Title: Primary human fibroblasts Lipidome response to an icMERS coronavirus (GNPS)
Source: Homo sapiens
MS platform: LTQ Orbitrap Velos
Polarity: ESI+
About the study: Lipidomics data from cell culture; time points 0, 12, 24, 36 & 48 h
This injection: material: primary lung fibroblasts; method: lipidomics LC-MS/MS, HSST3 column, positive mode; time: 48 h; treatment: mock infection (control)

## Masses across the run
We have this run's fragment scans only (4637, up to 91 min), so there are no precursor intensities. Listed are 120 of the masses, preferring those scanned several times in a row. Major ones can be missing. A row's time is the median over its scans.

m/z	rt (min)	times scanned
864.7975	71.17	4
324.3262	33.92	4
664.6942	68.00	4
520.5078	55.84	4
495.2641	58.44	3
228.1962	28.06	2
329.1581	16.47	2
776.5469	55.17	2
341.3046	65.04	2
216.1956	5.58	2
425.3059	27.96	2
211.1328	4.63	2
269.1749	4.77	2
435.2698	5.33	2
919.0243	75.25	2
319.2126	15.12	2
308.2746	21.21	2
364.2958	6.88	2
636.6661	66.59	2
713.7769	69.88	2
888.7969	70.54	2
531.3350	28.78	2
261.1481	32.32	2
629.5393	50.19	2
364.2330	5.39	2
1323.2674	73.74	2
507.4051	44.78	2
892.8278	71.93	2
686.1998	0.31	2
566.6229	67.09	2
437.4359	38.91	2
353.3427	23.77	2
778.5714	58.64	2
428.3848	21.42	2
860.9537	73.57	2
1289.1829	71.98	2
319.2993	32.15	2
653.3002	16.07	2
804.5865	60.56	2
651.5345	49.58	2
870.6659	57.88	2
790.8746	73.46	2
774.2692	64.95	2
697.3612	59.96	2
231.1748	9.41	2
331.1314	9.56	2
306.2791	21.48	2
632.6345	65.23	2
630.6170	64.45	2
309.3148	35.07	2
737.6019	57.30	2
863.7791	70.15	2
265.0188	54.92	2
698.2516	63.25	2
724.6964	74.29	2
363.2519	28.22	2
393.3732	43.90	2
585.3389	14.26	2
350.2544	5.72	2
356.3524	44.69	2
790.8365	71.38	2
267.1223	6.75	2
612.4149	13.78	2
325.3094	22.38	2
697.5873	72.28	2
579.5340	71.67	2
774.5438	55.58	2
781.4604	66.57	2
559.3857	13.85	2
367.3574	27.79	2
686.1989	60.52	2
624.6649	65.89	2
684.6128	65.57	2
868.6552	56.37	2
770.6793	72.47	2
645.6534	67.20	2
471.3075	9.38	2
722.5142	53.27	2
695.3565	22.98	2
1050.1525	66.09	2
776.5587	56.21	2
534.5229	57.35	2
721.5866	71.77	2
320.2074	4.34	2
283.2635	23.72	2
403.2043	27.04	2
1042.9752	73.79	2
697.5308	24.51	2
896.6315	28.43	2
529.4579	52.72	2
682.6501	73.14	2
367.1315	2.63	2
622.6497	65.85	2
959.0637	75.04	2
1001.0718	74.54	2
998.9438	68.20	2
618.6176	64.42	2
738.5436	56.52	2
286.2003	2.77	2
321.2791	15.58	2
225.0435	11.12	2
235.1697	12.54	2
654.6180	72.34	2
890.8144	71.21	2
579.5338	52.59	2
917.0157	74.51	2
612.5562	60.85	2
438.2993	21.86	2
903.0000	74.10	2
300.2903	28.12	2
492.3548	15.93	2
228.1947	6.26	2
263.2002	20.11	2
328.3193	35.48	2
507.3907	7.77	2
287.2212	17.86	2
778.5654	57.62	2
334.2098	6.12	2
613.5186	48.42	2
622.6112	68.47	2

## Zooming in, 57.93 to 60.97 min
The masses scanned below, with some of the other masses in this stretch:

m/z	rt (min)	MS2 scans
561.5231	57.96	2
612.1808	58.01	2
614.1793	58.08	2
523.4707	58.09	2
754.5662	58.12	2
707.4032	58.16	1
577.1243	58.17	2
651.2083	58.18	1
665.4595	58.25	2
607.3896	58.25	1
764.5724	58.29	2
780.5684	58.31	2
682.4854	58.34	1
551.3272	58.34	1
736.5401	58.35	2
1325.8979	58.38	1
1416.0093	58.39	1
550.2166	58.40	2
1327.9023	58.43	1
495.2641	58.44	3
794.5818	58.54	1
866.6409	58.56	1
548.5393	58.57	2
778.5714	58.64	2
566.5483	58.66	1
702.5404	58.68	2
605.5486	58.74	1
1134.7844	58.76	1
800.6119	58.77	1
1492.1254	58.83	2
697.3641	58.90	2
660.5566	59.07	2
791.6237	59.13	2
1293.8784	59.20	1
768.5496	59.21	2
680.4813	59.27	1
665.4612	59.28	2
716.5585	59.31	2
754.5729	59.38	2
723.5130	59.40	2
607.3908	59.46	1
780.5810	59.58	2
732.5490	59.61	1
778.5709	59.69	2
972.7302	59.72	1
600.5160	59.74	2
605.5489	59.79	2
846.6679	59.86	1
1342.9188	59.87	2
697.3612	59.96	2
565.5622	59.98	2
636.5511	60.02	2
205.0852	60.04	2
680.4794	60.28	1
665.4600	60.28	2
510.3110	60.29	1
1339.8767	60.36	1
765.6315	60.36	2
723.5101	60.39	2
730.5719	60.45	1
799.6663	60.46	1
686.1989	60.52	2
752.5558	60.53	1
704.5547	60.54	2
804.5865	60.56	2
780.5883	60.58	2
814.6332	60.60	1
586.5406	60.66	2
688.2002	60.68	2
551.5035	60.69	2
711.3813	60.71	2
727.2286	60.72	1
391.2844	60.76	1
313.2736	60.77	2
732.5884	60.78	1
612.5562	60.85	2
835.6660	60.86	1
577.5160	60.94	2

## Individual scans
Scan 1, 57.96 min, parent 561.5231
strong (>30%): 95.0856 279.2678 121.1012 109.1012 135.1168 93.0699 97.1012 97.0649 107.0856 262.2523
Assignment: Ion C37H69O3+, likely [M+H]+ of C37H68O3; structure open.
Assigned peaks: 279.2678: C19H35O+; 135.1168: C10H15+; 121.1012: C9H13+; 109.1012: C8H13+; 107.0856: C8H11+; 97.1012: C7H13+; 97.0649: C6H9O+; 95.0856: C7H11+; 93.0699: C7H9+

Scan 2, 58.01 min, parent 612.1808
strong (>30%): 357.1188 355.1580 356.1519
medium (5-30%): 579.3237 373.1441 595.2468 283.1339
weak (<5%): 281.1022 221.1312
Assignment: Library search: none. Tentative formulas, best first: C29H30N3O12+ 0.15.

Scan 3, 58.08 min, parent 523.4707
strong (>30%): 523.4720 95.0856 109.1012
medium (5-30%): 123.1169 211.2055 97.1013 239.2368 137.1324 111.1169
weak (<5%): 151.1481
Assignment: Best ion formula, uncertain: C33H63O4+.
Assigned peaks: 523.4720: precursor; 239.2368: C16H31O+; 211.2055: C14H27O+; 151.1481: C11H19+; 137.1324: C10H17+; 123.1169: C9H15+; 111.1169: C8H15+; 109.1012: C8H13+; 97.1013: C7H13+; 95.0856: C7H11+

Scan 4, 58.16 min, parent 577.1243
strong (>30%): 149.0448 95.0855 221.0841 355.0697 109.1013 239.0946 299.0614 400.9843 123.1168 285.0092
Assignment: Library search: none. Formula: undetermined.

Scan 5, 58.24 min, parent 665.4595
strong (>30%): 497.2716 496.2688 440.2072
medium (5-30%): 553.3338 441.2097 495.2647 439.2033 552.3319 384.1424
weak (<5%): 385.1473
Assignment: Composition C42H64O4P+; not identified further. What was isolated is the M+2 isotope of that ion.

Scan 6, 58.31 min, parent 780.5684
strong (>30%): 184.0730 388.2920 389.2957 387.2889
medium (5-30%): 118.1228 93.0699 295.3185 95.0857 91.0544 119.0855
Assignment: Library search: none. Formula: undetermined. Low-mass fragments fit 118.1228 C6H16NO+.

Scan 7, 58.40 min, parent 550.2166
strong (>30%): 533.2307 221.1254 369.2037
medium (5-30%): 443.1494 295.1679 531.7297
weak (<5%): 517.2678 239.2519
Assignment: Likely siloxane background ion. A better scan would help confirm this.

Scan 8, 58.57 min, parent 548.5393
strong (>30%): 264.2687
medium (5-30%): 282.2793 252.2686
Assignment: [M+H-H2O]+ of Cer 18:1;O2/18:0, C36H71NO3 (rule-based lipid annotation).
Assigned peaks: 282.2793: C18H36NO+; 264.2687: C18H34N+; 252.2686: C17H34N+

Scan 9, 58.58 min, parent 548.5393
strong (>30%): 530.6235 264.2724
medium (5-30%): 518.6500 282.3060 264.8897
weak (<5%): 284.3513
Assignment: Cer 18:1;O2/18:0, C36H71NO3, [M+H-H2O]+; ceramide by its class-specific fragments. Double-bond positions are not determined.

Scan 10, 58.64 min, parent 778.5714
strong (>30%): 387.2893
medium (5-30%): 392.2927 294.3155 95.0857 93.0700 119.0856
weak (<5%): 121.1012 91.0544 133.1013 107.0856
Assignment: Composition C45H81NO7P+; not identified further. Likely class: Glycerophospholipids.
Assigned peaks: 387.2893: C25H39O3+; 294.3155: C20H40N+; 133.1013: C10H13+; 121.1012: C9H13+; 119.0856: C9H11+; 107.0856: C8H11+; 95.0857: C7H11+; 93.0700: C7H9+; 91.0544: C7H7+

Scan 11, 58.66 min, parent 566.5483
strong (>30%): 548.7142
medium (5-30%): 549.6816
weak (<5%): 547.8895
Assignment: Best ion formula, uncertain: C36H72NO3+. This ion alone may not settle the call.

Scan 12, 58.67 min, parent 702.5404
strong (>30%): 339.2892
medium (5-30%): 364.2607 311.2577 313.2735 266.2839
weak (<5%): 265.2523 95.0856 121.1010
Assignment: Ion C39H77NO7P+, likely [M+H]+ of C39H76NO7P; structure open. Likely class: Glycerophospholipids.
Assigned peaks: 339.2892: C21H39O3+; 313.2735: C19H37O3+; 311.2577: C19H35O3+; 266.2839: C18H36N+

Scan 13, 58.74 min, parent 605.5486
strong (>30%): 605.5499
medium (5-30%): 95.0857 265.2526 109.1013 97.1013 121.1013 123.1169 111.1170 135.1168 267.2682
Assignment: Ion C39H73O4+, likely [M+H-H2O]+ of C39H74O5; structure open.
Assigned peaks: 605.5499: precursor; 267.2682: C18H35O+; 265.2526: C18H33O+; 135.1168: C10H15+; 123.1169: C9H15+; 121.1013: C9H13+; 111.1170: C8H15+; 109.1013: C8H13+; 97.1013: C7H13+; 95.0857: C7H11+

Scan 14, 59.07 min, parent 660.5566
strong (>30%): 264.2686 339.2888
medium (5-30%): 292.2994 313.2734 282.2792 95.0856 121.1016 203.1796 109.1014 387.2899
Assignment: Composition C41H74NO5+; not identified further. Likely class: Glycerolipids.
Assigned peaks: 387.2899: C25H39O3+; 339.2888: C21H39O3+; 313.2734: C19H37O3+; 292.2994: C20H38N+; 282.2792: C18H36NO+; 264.2686: C18H34N+; 203.1796: C15H23+; 121.1016: C9H13+; 109.1014: C8H13+; 95.0856: C7H11+

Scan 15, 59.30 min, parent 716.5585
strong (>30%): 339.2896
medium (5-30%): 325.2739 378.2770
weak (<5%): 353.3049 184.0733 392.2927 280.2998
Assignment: Ion C40H79NO7P+, likely [M+H]+ of C40H78NO7P; structure open. Likely class: Glycerophospholipids.
Assigned peaks: 339.2896: C21H39O3+; 325.2739: C20H37O3+

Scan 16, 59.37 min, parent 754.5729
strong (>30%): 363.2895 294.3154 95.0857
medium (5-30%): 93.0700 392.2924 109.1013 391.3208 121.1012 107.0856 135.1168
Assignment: Composition C43H81NO7P+; not identified further. Likely class: Glycerophospholipids.
Assigned peaks: 391.3208: C25H43O3+; 363.2895: C23H39O3+; 294.3154: C20H40N+; 135.1168: C10H15+; 121.1012: C9H13+; 109.1013: C8H13+; 107.0856: C8H11+; 95.0857: C7H11+; 93.0700: C7H9+

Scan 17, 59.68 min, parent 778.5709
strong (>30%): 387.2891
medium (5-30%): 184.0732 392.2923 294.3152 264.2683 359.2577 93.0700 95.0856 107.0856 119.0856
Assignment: Composition C45H81NO7P+; not identified further. Likely class: Glycerophospholipids.
Assigned peaks: 387.2891: C25H39O3+; 359.2577: C23H35O3+; 294.3152: C20H40N+; 264.2683: C18H34N+; 184.0732: C5H15NO4P+; 119.0856: C9H11+; 107.0856: C8H11+; 95.0856: C7H11+; 93.0700: C7H9+

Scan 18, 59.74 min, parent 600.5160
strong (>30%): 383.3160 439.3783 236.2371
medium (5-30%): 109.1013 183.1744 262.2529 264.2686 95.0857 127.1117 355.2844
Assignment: Composition C35H70NO6+; not identified further. Likely class: Glycerolipids.
Assigned peaks: 439.3783: C27H51O4+; 383.3160: C23H43O4+; 355.2844: C21H39O4+; 264.2686: C18H34N+; 262.2529: C18H32N+; 236.2371: C16H30N+; 183.1744: C12H23O+; 127.1117: C8H15O+; 109.1013: C8H13+; 95.0857: C7H11+

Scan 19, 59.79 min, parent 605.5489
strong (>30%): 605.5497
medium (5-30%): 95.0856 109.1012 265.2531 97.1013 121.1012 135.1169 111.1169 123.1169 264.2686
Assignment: Ion C39H73O4+, likely [M+H-H2O]+ of C39H74O5; structure open. Likely class: Glycerolipids.
Assigned peaks: 605.5497: precursor; 265.2531: C18H33O+; 135.1169: C10H15+; 123.1169: C9H15+; 121.1012: C9H13+; 111.1169: C8H15+; 109.1012: C8H13+; 97.1013: C7H13+; 95.0856: C7H11+

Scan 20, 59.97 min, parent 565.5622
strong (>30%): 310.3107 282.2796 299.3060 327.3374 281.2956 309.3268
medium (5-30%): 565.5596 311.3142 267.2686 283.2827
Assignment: Ion C36H73N2O2+, likely [M+H]+ of C36H72N2O2; structure open.
Structure candidates for C36H72N2O2 [M+H]+, most likely first: N-[2-(hexadecanoylamino)ethyl]octadecanamide, CCCCCCCCCCCCCCCCCC(=O)NCCNC(=O)CCCCCCCCCCCCCCC: 0.53; not listed: 0.47
Assigned peaks: 327.3374: C20H43N2O+; 310.3107: C20H40NO+; 309.3268: C20H41N2+; 299.3060: C18H39N2O+; 282.2796: C18H36NO+; 281.2956: C18H37N2+; 267.2686: C18H35O+

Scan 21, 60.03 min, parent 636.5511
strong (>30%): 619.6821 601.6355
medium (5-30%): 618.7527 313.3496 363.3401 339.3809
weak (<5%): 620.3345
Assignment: Likely inorganic or metal-containing ion. A better scan would help confirm this.

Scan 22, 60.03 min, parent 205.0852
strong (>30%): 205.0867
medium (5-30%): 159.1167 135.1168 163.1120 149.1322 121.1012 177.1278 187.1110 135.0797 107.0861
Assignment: Best ion formula, uncertain: C12H13O3+. The call may need more than this one scan.

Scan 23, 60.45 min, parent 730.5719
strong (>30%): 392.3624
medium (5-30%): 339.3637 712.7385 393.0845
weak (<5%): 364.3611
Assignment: Best ion formula, uncertain: C41H81NO7P+.
Assigned peaks: 364.3611: C24H46NO+; 339.3637: C23H47O+

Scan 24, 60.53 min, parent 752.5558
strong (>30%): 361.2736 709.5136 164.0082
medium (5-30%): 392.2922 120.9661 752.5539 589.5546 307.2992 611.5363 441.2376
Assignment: Likely the lipid PE O-36:2 (C41H80NO7P, [M+Na]+). This ion alone may not settle the call.
Assigned peaks: 752.5539: precursor; 709.5136: C39H75NaO7P+; 611.5363: C39H72NaO3+; 441.2376: C21H39NaO6P+; 164.0082: C2H8NNaO4P+

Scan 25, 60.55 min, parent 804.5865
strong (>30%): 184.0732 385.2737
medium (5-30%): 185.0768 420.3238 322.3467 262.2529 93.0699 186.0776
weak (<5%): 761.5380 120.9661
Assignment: Composition C47H83NO7P+; not identified further. Likely class: Glycerophospholipids.
Assigned peaks: 322.3467: C22H44N+; 262.2529: C18H32N+; 184.0732: C5H15NO4P+; 93.0699: C7H9+

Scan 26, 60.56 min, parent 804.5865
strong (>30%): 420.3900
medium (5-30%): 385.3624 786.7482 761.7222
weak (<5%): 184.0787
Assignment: Composition C47H83NO7P+; not identified further. Likely class: Glycerophospholipids. A better scan would help confirm this.

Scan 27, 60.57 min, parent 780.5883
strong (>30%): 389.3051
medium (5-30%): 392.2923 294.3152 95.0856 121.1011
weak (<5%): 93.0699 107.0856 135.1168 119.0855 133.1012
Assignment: Composition C45H83NO7P+; not identified further. Likely class: Glycerophospholipids. A better scan would help confirm this.
Assigned peaks: 389.3051: C25H41O3+; 294.3152: C20H40N+; 121.1011: C9H13+; 95.0856: C7H11+; 93.0699: C7H9+

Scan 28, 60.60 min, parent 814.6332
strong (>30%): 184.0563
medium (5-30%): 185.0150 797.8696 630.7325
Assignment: Best ion formula, uncertain: C46H89NO8P+. A better scan would help confirm this.

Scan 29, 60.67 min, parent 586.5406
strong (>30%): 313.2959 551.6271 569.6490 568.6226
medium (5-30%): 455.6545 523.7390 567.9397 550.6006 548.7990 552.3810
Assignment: Best ion formula, uncertain: C35H72NO5+. A better scan would help confirm this. Much of the strong signal is not assigned to this ion.

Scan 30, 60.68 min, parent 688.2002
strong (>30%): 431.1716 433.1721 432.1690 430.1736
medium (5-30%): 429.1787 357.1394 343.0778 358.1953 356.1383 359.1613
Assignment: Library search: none. Tentative formulas, best first: C36H34NO13+ 0.10.

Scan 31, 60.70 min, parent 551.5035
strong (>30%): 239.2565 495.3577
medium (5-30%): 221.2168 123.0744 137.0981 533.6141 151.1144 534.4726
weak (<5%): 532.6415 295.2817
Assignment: Composition C35H67O4+; not identified further. A better scan would help confirm this.

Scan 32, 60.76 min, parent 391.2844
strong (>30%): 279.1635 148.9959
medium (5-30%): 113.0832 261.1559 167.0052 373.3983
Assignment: Best ion formula, uncertain: C24H39O4+. A better scan would help confirm this. Much of the strong signal is not assigned to this ion.

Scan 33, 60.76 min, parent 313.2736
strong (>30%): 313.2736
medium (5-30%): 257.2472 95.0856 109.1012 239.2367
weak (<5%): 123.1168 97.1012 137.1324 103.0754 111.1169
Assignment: Likely the lipid MG 16:0 (C19H38O4, [M+H-H2O]+).
Assigned peaks: 313.2736: precursor; 257.2472: C16H33O2+; 239.2367: C16H31O+; 137.1324: C10H17+; 123.1168: C9H15+; 111.1169: C8H15+; 109.1012: C8H13+; 103.0754: C5H11O2+; 97.1012: C7H13+; 95.0856: C7H11+

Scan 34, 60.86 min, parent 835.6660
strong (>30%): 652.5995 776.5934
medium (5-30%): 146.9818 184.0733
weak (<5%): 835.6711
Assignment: Ion C47H93N2NaO6P+, likely [M+Na]+ of C47H93N2O6P; structure open. Likely class: Sphingolipids.
Assigned peaks: 835.6711: precursor; 776.5934: C44H84NNaO6P+

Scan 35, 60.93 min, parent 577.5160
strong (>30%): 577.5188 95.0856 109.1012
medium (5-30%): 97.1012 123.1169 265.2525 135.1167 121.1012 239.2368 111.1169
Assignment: Composition C37H69O4+; not identified further.
Assigned peaks: 577.5188: precursor; 265.2525: C18H33O+; 239.2368: C16H31O+; 135.1167: C10H15+; 123.1169: C9H15+; 121.1012: C9H13+; 111.1169: C8H15+; 109.1012: C8H13+; 97.1012: C7H13+; 95.0856: C7H11+

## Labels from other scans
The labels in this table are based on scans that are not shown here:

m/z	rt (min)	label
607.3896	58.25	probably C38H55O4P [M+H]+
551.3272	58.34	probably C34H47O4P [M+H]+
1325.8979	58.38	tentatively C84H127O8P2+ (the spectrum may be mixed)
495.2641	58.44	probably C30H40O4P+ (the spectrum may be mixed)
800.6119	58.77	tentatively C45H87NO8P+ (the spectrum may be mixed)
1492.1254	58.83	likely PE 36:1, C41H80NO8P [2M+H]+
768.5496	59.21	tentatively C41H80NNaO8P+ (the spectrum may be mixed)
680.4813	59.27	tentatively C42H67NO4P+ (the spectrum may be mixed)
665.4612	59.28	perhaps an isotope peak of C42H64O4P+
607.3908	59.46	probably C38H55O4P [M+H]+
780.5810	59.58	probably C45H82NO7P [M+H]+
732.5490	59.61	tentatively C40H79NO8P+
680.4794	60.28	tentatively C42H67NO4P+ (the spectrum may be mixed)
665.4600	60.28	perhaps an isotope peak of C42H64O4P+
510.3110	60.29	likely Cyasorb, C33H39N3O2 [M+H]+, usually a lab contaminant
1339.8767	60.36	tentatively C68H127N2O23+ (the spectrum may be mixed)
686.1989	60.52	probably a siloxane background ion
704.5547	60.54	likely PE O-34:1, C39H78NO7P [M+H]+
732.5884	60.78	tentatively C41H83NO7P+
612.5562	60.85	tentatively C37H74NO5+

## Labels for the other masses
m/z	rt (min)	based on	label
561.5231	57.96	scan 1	probably C37H68O3 [M+H]+
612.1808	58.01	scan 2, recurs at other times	no label (perhaps background, or a peak's tail)
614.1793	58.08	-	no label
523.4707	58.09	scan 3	tentatively C33H63O4+
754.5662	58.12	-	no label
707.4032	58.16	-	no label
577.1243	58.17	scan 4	no label
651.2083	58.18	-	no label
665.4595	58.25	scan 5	perhaps an isotope peak of C42H64O4P+
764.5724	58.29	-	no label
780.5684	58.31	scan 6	no label
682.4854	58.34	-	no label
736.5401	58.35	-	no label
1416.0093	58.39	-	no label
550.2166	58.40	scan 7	probably a siloxane background ion
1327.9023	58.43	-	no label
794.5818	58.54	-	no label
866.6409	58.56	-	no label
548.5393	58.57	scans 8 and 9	Cer 18:1;O2/18:0, C36H71NO3 [M+H-H2O]+
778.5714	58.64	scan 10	C45H81NO7P+
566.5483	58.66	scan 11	tentatively C36H72NO3+
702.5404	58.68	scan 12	probably C39H76NO7P [M+H]+
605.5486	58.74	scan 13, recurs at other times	probably C39H74O5 [M+H-H2O]+ (perhaps background, or a peak's tail)
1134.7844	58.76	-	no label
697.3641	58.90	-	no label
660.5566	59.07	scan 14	C41H74NO5+
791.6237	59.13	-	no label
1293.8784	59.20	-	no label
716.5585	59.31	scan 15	probably C40H78NO7P [M+H]+
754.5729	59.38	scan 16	C43H81NO7P+
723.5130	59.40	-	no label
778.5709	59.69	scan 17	C45H81NO7P+
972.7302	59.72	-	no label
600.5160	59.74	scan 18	C35H70NO6+
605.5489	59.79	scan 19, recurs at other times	probably C39H74O5 [M+H-H2O]+ (perhaps background, or a peak's tail)
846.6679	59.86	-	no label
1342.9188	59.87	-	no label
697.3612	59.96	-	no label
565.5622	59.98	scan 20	probably C36H72N2O2 [M+H]+
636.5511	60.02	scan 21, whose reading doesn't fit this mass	no label
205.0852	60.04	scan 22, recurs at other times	tentatively C12H13O3+ (perhaps background, or a peak's tail)
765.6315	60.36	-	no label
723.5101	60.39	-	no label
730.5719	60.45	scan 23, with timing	probably [M+H]+ of the molecule that gives 752.5558 (likely PE O-36:2)
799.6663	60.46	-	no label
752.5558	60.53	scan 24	likely PE O-36:2, C41H80NO7P [M+Na]+
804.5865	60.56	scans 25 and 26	C47H83NO7P+
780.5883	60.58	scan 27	probably C45H83NO7P+
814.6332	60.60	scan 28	tentatively C46H89NO8P+
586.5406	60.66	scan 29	tentatively C35H72NO5+ (the spectrum may be mixed)
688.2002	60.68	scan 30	no label
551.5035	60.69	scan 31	probably C35H67O4+
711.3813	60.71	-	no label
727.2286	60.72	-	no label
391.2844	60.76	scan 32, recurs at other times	tentatively C24H39O4+ (the spectrum may be mixed) (perhaps background, or a peak's tail)
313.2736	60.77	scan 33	likely MG 16:0, C19H38O4 [M+H-H2O]+
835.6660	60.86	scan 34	probably C47H93N2O6P [M+Na]+
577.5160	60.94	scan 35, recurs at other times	C37H69O4+ (perhaps background, or a peak's tail)

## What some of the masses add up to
- At 60.53 min, 2 masses probably come from one molecule, likely PE O-36:2 (C41H80NO7P): 752.5558 [M+Na]+ and 730.5719 [M+H]+.